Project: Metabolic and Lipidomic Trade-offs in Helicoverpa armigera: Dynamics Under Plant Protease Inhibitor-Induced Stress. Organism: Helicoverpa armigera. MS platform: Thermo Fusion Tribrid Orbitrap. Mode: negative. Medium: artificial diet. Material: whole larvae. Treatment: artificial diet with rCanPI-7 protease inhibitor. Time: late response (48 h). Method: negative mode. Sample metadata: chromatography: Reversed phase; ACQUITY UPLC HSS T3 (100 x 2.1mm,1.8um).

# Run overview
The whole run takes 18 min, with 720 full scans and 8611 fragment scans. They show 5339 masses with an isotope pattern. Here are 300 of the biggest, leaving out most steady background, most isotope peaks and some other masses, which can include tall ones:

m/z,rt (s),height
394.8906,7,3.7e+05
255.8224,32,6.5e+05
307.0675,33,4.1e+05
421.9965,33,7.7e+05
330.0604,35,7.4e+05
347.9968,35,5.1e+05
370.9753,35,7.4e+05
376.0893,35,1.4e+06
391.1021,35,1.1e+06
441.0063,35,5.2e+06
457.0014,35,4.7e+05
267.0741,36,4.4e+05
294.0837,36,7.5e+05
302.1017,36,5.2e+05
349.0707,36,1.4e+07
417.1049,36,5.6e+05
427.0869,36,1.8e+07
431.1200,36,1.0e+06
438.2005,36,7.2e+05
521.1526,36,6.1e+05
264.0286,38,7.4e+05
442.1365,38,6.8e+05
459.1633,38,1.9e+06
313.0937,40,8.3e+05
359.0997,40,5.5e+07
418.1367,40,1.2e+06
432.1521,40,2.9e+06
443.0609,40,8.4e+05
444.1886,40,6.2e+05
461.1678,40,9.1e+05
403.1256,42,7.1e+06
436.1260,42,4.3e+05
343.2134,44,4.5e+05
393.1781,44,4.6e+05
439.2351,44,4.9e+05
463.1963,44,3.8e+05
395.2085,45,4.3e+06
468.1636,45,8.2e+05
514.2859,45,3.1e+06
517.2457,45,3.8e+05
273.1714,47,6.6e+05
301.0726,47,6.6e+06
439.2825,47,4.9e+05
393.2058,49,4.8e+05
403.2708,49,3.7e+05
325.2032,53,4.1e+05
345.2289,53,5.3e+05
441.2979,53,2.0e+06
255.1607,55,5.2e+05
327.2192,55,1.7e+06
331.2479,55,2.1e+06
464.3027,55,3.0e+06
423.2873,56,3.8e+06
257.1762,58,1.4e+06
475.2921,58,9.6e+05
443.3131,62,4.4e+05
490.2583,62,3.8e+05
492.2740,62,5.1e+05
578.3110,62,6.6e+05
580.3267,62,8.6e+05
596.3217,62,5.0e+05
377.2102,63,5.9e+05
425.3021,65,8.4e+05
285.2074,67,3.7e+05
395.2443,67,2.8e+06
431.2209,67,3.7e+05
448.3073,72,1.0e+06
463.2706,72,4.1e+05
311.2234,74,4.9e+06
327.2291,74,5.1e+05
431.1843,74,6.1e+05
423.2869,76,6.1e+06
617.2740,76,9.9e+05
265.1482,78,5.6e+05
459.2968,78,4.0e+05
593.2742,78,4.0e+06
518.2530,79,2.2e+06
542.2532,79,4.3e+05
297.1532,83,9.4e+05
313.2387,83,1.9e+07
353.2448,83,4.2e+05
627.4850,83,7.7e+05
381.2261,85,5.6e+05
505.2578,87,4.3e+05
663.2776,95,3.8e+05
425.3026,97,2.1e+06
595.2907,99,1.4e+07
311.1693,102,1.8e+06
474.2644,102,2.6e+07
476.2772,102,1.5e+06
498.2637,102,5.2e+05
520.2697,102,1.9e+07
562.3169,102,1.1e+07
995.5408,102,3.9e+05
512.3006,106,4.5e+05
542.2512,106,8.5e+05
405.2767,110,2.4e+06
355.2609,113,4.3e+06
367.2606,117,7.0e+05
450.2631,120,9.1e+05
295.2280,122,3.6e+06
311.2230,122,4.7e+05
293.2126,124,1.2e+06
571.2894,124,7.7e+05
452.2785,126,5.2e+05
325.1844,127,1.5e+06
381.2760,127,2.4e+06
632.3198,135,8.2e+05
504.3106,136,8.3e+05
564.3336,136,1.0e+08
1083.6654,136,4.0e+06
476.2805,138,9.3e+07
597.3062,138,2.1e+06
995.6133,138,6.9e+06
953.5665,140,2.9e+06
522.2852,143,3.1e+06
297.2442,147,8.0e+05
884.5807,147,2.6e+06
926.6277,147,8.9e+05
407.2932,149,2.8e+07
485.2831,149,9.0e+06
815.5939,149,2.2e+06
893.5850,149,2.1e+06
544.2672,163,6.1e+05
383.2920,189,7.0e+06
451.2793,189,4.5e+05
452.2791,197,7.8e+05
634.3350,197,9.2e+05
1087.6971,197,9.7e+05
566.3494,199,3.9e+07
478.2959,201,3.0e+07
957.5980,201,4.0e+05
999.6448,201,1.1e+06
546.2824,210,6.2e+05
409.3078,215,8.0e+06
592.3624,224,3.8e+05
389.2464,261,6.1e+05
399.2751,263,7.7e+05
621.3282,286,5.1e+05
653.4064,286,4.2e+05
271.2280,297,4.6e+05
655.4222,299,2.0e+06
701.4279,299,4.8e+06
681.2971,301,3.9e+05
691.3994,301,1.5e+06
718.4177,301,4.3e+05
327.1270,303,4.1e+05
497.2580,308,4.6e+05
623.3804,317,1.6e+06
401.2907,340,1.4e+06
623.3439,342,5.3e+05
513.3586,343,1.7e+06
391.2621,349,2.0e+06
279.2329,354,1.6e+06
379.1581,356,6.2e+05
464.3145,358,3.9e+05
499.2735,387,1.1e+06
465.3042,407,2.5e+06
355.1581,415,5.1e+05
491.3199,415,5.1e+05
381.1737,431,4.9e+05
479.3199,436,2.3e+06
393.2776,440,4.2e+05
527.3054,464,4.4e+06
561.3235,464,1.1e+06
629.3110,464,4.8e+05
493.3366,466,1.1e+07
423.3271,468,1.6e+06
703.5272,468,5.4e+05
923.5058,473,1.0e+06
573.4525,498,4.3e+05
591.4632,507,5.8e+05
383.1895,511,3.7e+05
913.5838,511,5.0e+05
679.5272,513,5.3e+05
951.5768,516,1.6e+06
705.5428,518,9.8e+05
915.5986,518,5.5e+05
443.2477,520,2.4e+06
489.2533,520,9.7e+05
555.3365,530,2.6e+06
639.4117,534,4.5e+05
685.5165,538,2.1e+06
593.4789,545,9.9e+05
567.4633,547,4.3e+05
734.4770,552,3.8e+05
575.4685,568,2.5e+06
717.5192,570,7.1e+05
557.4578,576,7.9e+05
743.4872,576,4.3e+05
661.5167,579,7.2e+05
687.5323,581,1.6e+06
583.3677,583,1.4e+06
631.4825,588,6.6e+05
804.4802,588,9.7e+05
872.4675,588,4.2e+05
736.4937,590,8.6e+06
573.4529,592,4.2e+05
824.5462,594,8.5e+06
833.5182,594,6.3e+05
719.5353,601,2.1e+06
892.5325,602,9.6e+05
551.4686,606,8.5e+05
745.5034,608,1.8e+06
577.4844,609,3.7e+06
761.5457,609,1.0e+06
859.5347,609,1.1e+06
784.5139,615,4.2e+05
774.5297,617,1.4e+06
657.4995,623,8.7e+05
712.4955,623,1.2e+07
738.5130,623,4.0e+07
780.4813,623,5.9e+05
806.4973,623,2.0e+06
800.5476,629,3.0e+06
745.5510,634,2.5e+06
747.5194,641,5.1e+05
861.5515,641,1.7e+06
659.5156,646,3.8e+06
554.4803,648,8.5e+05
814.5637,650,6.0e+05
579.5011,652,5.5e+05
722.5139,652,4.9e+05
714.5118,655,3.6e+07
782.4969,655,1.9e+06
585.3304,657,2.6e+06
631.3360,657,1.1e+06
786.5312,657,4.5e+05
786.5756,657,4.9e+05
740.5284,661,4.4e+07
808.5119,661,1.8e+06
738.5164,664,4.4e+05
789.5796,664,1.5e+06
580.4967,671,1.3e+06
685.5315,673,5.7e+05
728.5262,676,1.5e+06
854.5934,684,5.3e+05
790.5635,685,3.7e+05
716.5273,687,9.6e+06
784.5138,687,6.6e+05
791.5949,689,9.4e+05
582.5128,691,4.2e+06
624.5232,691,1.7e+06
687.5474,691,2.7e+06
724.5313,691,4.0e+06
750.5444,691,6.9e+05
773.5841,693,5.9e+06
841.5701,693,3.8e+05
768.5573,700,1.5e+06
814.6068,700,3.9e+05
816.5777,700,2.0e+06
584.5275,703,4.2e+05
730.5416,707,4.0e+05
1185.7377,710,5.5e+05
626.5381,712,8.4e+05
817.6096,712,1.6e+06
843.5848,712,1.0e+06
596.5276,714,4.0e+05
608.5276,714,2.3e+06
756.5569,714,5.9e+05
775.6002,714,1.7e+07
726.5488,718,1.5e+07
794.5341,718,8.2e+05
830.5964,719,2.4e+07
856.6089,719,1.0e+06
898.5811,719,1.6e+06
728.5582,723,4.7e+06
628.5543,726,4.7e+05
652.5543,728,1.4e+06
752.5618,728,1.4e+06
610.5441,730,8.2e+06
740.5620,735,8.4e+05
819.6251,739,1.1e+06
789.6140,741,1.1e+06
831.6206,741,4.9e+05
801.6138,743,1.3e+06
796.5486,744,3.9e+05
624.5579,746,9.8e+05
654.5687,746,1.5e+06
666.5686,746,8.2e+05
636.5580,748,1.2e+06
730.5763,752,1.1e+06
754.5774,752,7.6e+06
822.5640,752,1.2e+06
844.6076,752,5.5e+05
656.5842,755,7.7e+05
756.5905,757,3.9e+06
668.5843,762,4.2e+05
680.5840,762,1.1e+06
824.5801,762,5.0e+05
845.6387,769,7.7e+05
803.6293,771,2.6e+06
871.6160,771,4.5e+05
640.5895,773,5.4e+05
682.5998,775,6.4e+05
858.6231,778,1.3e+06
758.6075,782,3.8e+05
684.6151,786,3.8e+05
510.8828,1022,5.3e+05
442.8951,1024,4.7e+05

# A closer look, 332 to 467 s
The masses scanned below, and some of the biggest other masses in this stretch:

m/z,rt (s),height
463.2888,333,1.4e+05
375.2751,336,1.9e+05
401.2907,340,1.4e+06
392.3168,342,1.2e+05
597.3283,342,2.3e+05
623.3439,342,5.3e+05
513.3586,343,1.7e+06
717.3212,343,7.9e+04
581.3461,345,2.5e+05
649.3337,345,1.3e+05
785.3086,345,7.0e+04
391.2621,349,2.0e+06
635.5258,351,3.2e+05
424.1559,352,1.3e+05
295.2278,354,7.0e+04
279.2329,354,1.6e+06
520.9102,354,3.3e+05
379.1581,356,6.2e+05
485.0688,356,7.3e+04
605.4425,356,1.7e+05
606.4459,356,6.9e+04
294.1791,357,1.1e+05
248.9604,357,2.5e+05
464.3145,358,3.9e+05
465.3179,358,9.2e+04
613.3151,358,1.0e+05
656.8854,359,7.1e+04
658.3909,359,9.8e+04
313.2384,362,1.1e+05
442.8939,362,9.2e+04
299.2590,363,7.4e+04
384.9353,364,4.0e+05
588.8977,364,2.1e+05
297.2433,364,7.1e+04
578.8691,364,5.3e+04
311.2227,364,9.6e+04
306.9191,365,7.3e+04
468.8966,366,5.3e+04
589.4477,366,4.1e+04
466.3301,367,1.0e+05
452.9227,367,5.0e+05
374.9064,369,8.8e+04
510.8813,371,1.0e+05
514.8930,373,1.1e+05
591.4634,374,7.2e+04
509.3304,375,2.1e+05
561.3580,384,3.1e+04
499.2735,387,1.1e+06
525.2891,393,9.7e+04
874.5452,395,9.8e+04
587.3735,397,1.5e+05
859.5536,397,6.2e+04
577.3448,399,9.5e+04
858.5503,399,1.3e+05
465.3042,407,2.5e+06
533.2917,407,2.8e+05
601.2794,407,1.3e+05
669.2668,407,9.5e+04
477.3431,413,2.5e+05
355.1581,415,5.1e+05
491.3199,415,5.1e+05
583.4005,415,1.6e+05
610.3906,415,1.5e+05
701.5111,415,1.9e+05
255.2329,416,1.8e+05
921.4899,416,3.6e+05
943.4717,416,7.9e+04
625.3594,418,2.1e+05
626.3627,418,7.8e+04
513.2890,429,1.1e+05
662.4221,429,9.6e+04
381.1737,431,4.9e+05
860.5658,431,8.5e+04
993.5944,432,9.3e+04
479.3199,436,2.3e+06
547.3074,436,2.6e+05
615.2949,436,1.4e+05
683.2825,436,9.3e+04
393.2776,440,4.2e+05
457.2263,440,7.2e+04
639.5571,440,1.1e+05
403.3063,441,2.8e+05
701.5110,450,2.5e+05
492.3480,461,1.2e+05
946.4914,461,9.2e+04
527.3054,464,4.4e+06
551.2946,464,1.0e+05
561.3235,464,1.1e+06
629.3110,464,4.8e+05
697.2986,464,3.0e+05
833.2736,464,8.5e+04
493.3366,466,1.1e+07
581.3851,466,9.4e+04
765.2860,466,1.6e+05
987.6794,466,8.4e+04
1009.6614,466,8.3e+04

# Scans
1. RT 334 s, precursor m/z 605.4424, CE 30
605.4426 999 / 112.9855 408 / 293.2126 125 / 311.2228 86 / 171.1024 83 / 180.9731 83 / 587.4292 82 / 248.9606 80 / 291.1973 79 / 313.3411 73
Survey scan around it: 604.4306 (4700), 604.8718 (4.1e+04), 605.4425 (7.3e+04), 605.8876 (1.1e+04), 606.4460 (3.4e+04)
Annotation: Tentative composition C36H61O7-. A better scan would help confirm this.

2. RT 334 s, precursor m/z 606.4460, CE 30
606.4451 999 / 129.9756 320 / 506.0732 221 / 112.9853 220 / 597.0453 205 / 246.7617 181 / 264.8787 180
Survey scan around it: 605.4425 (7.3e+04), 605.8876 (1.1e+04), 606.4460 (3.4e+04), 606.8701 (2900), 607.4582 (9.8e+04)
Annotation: Tentative composition C36H61O7-. What was isolated is the M+1 isotope of that ion.

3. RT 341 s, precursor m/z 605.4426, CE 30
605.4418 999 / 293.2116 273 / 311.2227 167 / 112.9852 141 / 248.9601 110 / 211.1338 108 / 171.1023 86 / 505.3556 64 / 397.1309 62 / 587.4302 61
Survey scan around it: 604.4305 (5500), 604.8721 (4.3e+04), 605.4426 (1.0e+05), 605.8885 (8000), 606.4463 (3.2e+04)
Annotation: Tentative composition C36H61O7-. A better scan would help confirm this. Confidence 0.78.
Assigned peaks: m/z 171.1023 C9H15O3- | m/z 211.1338 C12H19O3- | m/z 293.2116 C18H29O3- | m/z 311.2227 C18H31O4- | m/z 505.3556 C30H49O6- | m/z 587.4302 C36H59O6- (H2O lost) | m/z 605.4418 C36H61O7- (precursor)

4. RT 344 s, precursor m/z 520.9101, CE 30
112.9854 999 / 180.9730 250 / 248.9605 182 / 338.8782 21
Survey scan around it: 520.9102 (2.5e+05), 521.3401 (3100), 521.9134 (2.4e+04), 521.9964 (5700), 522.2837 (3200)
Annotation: Reads as inorganic or metal-containing ion. Confidence 0.80.

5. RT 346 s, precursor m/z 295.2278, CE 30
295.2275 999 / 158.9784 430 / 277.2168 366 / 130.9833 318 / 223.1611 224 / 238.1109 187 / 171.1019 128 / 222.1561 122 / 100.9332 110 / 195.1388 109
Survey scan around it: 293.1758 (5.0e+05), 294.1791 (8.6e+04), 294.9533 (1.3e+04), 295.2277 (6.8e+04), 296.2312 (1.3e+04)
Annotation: The ion is C18H31O3-. May be an in-source fragment.

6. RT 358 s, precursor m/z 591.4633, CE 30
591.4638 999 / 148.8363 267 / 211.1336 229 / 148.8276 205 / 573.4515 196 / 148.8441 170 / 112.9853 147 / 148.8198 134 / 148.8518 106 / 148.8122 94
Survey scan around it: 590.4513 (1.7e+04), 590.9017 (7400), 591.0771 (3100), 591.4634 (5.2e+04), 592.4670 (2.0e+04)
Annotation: Tentative composition C36H63O6-.

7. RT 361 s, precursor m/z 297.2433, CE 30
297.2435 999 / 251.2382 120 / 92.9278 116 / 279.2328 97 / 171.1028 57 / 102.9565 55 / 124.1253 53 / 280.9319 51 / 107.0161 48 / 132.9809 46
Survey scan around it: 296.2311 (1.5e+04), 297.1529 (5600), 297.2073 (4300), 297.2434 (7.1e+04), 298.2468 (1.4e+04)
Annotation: The ion is C18H33O3-.

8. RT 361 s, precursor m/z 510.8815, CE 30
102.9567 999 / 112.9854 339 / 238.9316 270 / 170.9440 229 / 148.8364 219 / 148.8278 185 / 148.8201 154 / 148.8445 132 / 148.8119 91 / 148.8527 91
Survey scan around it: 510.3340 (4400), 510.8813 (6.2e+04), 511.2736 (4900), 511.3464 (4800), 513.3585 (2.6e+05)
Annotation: Reads as inorganic or metal-containing ion. Confidence 0.80.

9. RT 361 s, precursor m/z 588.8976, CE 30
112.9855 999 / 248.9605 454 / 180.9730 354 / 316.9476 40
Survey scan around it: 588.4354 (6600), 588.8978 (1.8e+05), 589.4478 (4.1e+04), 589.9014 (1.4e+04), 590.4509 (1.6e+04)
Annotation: Reads as inorganic or metal-containing ion. Confidence 0.80.

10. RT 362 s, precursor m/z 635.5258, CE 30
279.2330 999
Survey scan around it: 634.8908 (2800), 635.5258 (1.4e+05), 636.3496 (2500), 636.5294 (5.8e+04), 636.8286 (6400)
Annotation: Tentative composition C39H71O6-. Confidence 0.88.
Assigned peaks: m/z 279.2330 C18H31O2-

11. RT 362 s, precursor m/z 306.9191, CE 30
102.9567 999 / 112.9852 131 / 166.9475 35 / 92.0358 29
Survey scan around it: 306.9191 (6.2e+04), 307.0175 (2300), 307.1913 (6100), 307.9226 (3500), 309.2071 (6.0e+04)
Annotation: Reads as inorganic or metal-containing ion. Confidence 0.65.

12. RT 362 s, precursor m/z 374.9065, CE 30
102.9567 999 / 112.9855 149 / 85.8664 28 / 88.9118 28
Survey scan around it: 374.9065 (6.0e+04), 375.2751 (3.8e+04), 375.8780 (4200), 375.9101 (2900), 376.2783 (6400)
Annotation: Reads as inorganic or metal-containing ion. Confidence 0.65.

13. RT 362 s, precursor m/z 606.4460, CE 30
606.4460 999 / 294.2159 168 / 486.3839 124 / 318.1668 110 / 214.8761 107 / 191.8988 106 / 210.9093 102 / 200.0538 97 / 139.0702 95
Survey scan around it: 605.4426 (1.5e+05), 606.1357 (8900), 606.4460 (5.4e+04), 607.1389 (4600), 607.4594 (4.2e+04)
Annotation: Tentative composition C36H61O7-. What was isolated is the M+1 isotope of that ion.

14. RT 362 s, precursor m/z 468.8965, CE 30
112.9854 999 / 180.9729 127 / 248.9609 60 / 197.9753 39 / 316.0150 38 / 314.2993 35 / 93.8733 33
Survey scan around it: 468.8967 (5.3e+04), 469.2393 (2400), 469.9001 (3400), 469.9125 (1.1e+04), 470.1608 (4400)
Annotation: Probably not a sample metabolite as such: salt cluster ion, C7H3O10F6Na3K-. Confidence 0.67.

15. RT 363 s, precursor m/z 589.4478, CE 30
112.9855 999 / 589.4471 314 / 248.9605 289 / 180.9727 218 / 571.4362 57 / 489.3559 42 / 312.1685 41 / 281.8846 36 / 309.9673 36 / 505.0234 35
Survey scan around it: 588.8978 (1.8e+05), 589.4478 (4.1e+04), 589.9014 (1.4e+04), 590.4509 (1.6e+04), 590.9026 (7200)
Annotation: Tentative composition C36H61O6-. This ion alone may not settle the call. Some main peaks are unassigned, so the spectrum may be mixed. The spectrum may be mixed.

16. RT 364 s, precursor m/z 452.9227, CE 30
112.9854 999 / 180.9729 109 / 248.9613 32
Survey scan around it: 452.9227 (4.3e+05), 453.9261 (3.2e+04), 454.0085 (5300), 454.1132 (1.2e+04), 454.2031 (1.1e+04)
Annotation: Probably not a sample metabolite as such: salt cluster ion, C7H7O14Na6-. Confidence 0.96.

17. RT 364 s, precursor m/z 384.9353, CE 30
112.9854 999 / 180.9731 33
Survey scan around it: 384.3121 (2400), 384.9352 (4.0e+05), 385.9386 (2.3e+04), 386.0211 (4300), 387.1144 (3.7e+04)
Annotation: Probably not a sample metabolite as such: salt cluster ion, C6O6F9Na2-. Confidence 0.96.

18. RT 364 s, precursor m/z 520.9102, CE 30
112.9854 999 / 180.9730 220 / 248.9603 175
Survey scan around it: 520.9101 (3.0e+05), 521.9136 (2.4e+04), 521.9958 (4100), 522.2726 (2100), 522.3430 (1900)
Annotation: Reads as inorganic or metal-containing ion. Confidence 0.80.

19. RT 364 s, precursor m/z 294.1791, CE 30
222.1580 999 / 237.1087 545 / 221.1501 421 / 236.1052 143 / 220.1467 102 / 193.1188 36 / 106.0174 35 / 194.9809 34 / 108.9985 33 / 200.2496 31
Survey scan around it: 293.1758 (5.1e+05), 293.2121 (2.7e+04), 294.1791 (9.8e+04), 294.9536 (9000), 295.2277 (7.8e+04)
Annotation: The ion is C17H25O4-. What was isolated is the M+1 isotope of that ion.

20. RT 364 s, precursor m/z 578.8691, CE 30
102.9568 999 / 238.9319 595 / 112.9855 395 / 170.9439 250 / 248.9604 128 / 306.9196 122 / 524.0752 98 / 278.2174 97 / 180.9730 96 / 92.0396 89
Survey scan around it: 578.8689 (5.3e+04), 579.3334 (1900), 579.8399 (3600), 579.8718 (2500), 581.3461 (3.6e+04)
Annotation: Reads as inorganic or metal-containing ion. Confidence 0.80.

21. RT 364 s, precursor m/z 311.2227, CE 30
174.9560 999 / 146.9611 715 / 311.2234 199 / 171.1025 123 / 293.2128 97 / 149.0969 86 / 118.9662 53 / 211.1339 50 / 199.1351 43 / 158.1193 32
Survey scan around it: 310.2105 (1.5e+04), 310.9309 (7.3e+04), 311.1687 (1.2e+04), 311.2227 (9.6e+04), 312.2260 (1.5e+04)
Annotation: Tentative composition C18H31O4-. Some main peaks are unassigned, so the spectrum may be mixed.

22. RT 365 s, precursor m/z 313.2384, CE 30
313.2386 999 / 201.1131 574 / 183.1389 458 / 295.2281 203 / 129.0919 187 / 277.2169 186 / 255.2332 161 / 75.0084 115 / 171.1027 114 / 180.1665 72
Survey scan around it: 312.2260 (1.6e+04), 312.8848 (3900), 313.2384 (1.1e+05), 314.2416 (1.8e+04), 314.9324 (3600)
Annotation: Probably FA 18:1;O2, C18H34O4, as [M-H]-. Confidence 0.77.
Assigned peaks: m/z 75.0084 C2H3O3- | m/z 129.0919 C7H13O2- | m/z 171.1027 C9H15O3- | m/z 183.1389 C11H19O2- | m/z 201.1131 C10H17O4- | m/z 255.2332 C16H31O2- (C2H2O2 lost) | m/z 277.2169 C18H29O2- (2 H2O lost) | m/z 295.2281 C18H31O3- (H2O lost) | m/z 313.2386 C18H33O4- (precursor)

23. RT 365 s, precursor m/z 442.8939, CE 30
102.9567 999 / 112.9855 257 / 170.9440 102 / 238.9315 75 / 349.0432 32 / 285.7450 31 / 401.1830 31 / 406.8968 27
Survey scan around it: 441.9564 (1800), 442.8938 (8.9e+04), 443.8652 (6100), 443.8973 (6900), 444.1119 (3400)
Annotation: Reads as inorganic or metal-containing ion. Confidence 0.80.

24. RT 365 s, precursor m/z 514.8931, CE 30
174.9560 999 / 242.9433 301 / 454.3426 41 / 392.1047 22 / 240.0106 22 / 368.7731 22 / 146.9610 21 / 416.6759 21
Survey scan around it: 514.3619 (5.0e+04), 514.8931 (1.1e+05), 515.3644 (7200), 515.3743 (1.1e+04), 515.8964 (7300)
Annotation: Reads as inorganic or metal-containing ion. Confidence 0.80.

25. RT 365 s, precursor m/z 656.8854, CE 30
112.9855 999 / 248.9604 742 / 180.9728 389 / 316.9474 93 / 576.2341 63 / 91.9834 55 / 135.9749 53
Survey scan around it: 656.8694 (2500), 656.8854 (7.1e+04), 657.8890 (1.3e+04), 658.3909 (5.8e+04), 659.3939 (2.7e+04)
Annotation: Reads as inorganic or metal-containing ion. Confidence 0.80.

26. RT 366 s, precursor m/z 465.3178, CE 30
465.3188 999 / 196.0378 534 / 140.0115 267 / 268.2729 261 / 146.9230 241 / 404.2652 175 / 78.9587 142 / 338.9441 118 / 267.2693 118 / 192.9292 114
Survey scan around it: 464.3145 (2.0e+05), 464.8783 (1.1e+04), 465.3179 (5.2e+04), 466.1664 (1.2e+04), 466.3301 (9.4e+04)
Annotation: The ion is C23H47NO6P-. What was isolated is the M+1 isotope of that ion.

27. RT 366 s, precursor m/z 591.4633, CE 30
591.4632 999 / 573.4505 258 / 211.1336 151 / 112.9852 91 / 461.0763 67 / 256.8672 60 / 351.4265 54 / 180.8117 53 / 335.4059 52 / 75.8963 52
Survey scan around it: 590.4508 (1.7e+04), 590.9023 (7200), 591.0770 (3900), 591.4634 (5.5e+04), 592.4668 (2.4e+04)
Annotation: Tentative composition C36H63O6-.

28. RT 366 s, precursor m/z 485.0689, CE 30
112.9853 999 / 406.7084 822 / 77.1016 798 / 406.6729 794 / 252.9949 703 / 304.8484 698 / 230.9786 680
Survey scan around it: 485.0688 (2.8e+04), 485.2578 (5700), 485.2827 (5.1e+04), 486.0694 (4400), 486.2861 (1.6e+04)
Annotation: Reads as inorganic or metal-containing ion. Confidence 0.65. The spectrum may be mixed.

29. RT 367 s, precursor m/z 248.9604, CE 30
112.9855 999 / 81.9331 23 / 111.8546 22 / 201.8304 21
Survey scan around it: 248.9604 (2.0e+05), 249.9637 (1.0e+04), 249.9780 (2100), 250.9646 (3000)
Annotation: Reads as inorganic or metal-containing ion. Confidence 0.65.

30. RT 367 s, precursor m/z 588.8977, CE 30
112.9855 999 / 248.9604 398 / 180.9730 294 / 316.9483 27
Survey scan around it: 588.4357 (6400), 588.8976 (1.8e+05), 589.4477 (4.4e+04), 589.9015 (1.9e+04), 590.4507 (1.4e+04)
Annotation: Reads as inorganic or metal-containing ion. Confidence 0.80.

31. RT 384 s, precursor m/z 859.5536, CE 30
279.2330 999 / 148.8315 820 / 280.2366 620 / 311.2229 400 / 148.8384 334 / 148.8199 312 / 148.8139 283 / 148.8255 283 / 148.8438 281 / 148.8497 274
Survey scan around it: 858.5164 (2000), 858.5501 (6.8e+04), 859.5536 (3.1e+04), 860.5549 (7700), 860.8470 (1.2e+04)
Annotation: Tentative composition C45H81NO12P-. What was isolated is the M+1 isotope of that ion.

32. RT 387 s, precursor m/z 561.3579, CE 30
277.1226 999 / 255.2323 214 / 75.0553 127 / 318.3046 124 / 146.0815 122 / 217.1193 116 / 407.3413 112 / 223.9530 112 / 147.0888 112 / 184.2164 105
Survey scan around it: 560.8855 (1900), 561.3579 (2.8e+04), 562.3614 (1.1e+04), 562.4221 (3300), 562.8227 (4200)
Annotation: Likely formula C27H52N2O5S ([M+HCOO]-, ion C28H53N2O7S-). A better scan would help confirm this. Confidence 0.85.
Assigned peaks: m/z 75.0553 C2H7N2O- | m/z 146.0815 C6H12NO3- | m/z 217.1193 C9H17N2O4- | m/z 255.2323 C16H31O2- | m/z 318.3046 C21H38N2-• | m/z 407.3413 C25H45NO3-•
Candidates for C27H52N2O5S [M+HCOO]-, with the chance of each: CCCCCCCCCCCCCCCC(=O)SCCNC(=O)CCNC(=O)C(O)C(C)(C)CO (in silico), p=0.16 | not listed, p=0.84

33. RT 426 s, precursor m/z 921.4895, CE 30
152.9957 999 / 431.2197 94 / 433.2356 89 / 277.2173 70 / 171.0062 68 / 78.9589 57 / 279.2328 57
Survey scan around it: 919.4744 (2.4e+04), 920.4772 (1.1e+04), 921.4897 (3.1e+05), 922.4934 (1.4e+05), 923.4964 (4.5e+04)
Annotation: [M-H]- of C45H80O15P2; a weak lead is CCC=CC=CC=CCCCCCCCCCC(=O)OCC(O)COP(=O)(O)OCC(O)COP(=O)(O)OCC(O)COC(=O)CCCCCCCCC=CC=CCCCCC or something close to it. Confidence 0.52. Likely class: Glycerophospholipids.
Assigned peaks: m/z 78.9589 O3P- | m/z 152.9957 C3H6O5P- | m/z 171.0062 C3H8O6P- | m/z 277.2173 C18H29O2- | m/z 279.2328 C18H31O2-
Candidates for C45H80O15P2 [M-H]-, with the chance of each: CCC=CC=CC=CCCCCCCCCCC(=O)OCC(O)COP(=O)(O)OCC(O)COP(=O)(O)OCC(O)COC(=O)CCCCCCCCC=CC=CCCCCC, p=0.42 | not listed, p=0.58

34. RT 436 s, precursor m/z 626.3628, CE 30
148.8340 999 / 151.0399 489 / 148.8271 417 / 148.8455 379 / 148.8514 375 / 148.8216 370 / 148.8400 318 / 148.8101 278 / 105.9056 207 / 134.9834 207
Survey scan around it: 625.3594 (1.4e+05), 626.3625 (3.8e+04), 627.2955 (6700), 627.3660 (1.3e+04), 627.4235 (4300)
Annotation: Tentative composition C33H53O11-. What was isolated is the M+1 isotope of that ion.

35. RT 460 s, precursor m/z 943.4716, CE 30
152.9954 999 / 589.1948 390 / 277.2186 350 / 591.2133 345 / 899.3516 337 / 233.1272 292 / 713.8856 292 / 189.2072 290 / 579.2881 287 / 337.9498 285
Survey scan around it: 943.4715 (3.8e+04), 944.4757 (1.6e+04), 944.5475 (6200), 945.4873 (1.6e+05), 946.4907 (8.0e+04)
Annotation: This mass peaks at the same time as that of scan 33, and the two masses fit one molecule, C45H80O15P2, as [M-H]- there and [M+Na-2H]- here. [M+Na-2H]- of C45H80O15P2; a weak lead is CCC=CC=CC=CCCCCCCCCCC(=O)OCC(O)COP(=O)(O)OCC(O)COP(=O)(O)OCC(O)COC(=O)CCCCCCCCC=CC=CCCCCC or something close to it. Confidence 0.52. Likely class: Glycerophospholipids. This ion alone may not settle the call.
Assigned peaks: m/z 233.1272 C9H23NaO3P- | m/z 277.2186 C18H29O2-

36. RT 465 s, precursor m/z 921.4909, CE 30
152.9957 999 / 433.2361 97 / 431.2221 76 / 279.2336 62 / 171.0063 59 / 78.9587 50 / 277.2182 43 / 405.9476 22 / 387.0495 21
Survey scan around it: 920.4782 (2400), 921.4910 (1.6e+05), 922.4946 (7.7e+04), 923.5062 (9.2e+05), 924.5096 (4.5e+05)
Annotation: [M-H]- of C45H80O15P2; a weak lead is CCC=CC=CC=CCCCCCCCCCC(=O)OCC(O)COP(=O)(O)OCC(O)COP(=O)(O)OCC(O)COC(=O)CCCCCCCCC=CC=CCCCCC or something close to it. Confidence 0.52. Likely class: Glycerophospholipids.
Assigned peaks: m/z 78.9587 O3P- | m/z 152.9957 C3H6O5P- | m/z 171.0063 C3H8O6P- | m/z 277.2182 C18H29O2- | m/z 279.2336 C18H31O2-
Candidates for C45H80O15P2 [M-H]-, with the chance of each: CCC=CC=CC=CCCCCCCCCCC(=O)OCC(O)COP(=O)(O)OCC(O)COP(=O)(O)OCC(O)COC(=O)CCCCCCCCC=CC=CCCCCC, p=0.42 | not listed, p=0.58

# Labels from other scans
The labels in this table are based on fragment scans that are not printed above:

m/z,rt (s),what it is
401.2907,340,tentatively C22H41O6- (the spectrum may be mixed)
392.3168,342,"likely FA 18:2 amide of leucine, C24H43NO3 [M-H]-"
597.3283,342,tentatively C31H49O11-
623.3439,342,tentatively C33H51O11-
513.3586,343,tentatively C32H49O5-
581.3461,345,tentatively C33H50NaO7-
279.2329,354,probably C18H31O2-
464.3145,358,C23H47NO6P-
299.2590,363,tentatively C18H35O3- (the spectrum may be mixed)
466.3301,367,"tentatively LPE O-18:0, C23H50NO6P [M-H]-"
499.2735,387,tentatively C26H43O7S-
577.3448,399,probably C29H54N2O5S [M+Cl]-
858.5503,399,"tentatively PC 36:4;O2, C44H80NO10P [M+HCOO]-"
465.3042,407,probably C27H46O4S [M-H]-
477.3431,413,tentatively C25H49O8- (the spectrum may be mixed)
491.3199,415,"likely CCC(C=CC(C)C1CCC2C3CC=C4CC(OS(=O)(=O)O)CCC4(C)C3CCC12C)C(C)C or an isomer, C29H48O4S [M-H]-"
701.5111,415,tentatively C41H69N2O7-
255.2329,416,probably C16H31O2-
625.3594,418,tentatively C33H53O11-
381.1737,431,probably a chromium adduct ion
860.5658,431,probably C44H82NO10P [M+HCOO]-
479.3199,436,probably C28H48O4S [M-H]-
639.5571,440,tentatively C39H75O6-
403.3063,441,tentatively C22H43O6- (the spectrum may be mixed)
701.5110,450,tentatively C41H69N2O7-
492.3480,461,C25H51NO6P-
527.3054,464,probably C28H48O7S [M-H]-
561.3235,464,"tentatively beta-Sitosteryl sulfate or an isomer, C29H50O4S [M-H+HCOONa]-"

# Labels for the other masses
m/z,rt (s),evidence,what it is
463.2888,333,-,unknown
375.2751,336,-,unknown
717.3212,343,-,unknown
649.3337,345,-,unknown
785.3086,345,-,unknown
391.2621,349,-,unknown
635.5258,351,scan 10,tentatively C39H71O6-
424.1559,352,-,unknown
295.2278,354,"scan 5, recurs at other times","probably C18H31O3- (perhaps background, or a peak's tail)"
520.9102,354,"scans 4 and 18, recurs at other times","probably an inorganic or metal-containing ion (perhaps background, or a peak's tail)"
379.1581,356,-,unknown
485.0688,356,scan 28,probably an inorganic or metal-containing ion
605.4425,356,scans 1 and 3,tentatively C36H61O7-
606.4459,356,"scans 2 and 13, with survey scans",probably an isotope peak of 605.4425
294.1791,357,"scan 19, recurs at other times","perhaps an isotope peak of C17H25O4- (perhaps background, or a peak's tail)"
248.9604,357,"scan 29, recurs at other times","probably an inorganic or metal-containing ion (perhaps background, or a peak's tail)"
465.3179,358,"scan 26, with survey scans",probably an isotope peak of 464.3145
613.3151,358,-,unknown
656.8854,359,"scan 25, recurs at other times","probably an inorganic or metal-containing ion (perhaps background, or a peak's tail)"
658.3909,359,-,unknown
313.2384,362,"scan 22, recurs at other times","likely FA 18:1;O2, C18H34O4 [M-H]- (perhaps background, or a peak's tail)"
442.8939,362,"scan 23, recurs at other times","probably an inorganic or metal-containing ion (perhaps background, or a peak's tail)"
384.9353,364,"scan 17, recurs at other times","probably a salt cluster ion (perhaps background, or a peak's tail)"
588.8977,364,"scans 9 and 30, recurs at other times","probably an inorganic or metal-containing ion (perhaps background, or a peak's tail)"
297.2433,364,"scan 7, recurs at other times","probably C18H33O3- (perhaps background, or a peak's tail)"
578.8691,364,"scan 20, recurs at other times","probably an inorganic or metal-containing ion (perhaps background, or a peak's tail)"
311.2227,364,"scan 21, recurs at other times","tentatively C18H31O4- (the spectrum may be mixed) (perhaps background, or a peak's tail)"
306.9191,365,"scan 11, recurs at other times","probably an inorganic or metal-containing ion (perhaps background, or a peak's tail)"
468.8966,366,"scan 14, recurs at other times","probably a salt cluster ion (perhaps background, or a peak's tail)"
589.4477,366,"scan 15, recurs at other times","tentatively C36H61O6- (the spectrum may be mixed) (perhaps background, or a peak's tail)"
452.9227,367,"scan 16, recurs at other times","probably a salt cluster ion (perhaps background, or a peak's tail)"
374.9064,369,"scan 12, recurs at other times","probably an inorganic or metal-containing ion (perhaps background, or a peak's tail)"
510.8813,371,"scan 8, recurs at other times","probably an inorganic or metal-containing ion (perhaps background, or a peak's tail)"
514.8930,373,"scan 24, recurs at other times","probably an inorganic or metal-containing ion (perhaps background, or a peak's tail)"
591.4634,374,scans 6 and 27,tentatively C36H63O6-
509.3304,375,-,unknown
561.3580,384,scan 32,probably C27H52N2O5S [M+HCOO]-
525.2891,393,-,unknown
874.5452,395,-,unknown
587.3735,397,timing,probably [M+HCOO]- of the molecule that gives 577.3448 (C29H54N2O5S)
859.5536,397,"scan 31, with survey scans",probably an isotope peak of 858.5503
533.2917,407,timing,probably [M-H+HCOONa]- of the molecule that gives 465.3042 (C27H46O4S)
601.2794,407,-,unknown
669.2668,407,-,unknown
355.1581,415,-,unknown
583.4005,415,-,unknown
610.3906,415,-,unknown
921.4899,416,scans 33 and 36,"tentatively CCC=CC=CC=CCCCCCCCCCC(=O)OCC(O)COP(=O)(O)OCC(O)COP(=O)(O)OCC(O)COC(=O)CCCCCCCCC=CC=CCCCCC or an isomer, C45H80O15P2 [M-H]-"
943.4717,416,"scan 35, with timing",probably [M+Na-2H]- of the molecule that gives 921.4899 (C45H80O15P2)
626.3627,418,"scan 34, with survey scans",probably an isotope peak of 625.3594
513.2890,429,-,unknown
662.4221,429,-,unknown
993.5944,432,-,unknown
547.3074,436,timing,probably [M-H+HCOONa]- of the molecule that gives 479.3199 (C28H48O4S)
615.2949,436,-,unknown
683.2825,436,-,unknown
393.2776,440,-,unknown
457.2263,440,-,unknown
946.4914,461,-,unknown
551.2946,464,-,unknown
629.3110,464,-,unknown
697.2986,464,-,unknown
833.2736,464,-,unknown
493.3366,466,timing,probably [M-H]- of the molecule that gives 561.3235 (tentatively beta-Sitosteryl sulfate or an isomer)
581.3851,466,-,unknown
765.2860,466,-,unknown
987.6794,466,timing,probably [2M-H]- of the molecule that gives 561.3235 (tentatively beta-Sitosteryl sulfate or an isomer)
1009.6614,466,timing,probably [2M+Na-2H]- of the molecule that gives 561.3235 (tentatively beta-Sitosteryl sulfate or an isomer)

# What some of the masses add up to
- At 399 s, 2 masses probably come from one molecule, C29H54N2O5S: 577.3448 [M+Cl]- and 587.3735 [M+HCOO]-.
- At 407 s, 2 masses probably come from one molecule, C27H46O4S: 465.3042 [M-H]- and 533.2917 [M-H+HCOONa]-.
- At 416 s, 2 masses probably come from one molecule, tentatively CCC=CC=CC=CCCCCCCCCCC(=O)OCC(O)COP(=O)(O)OCC(O)COP(=O)(O)OCC(O)COC(=O)CCCCCCCCC=CC=CCCCCC or an isomer (C45H80O15P2): 921.4899 [M-H]- and 943.4717 [M+Na-2H]-.
- At 436 s, 2 masses probably come from one molecule, C28H48O4S: 479.3199 [M-H]- and 547.3074 [M-H+HCOONa]-.
- At 464 s, 4 masses probably come from one molecule, tentatively beta-Sitosteryl sulfate or an isomer (C29H50O4S): 561.3235 [M-H+HCOONa]-, 493.3366 [M-H]-, 987.6794 [2M-H]- and 1009.6614 [2M+Na-2H]-.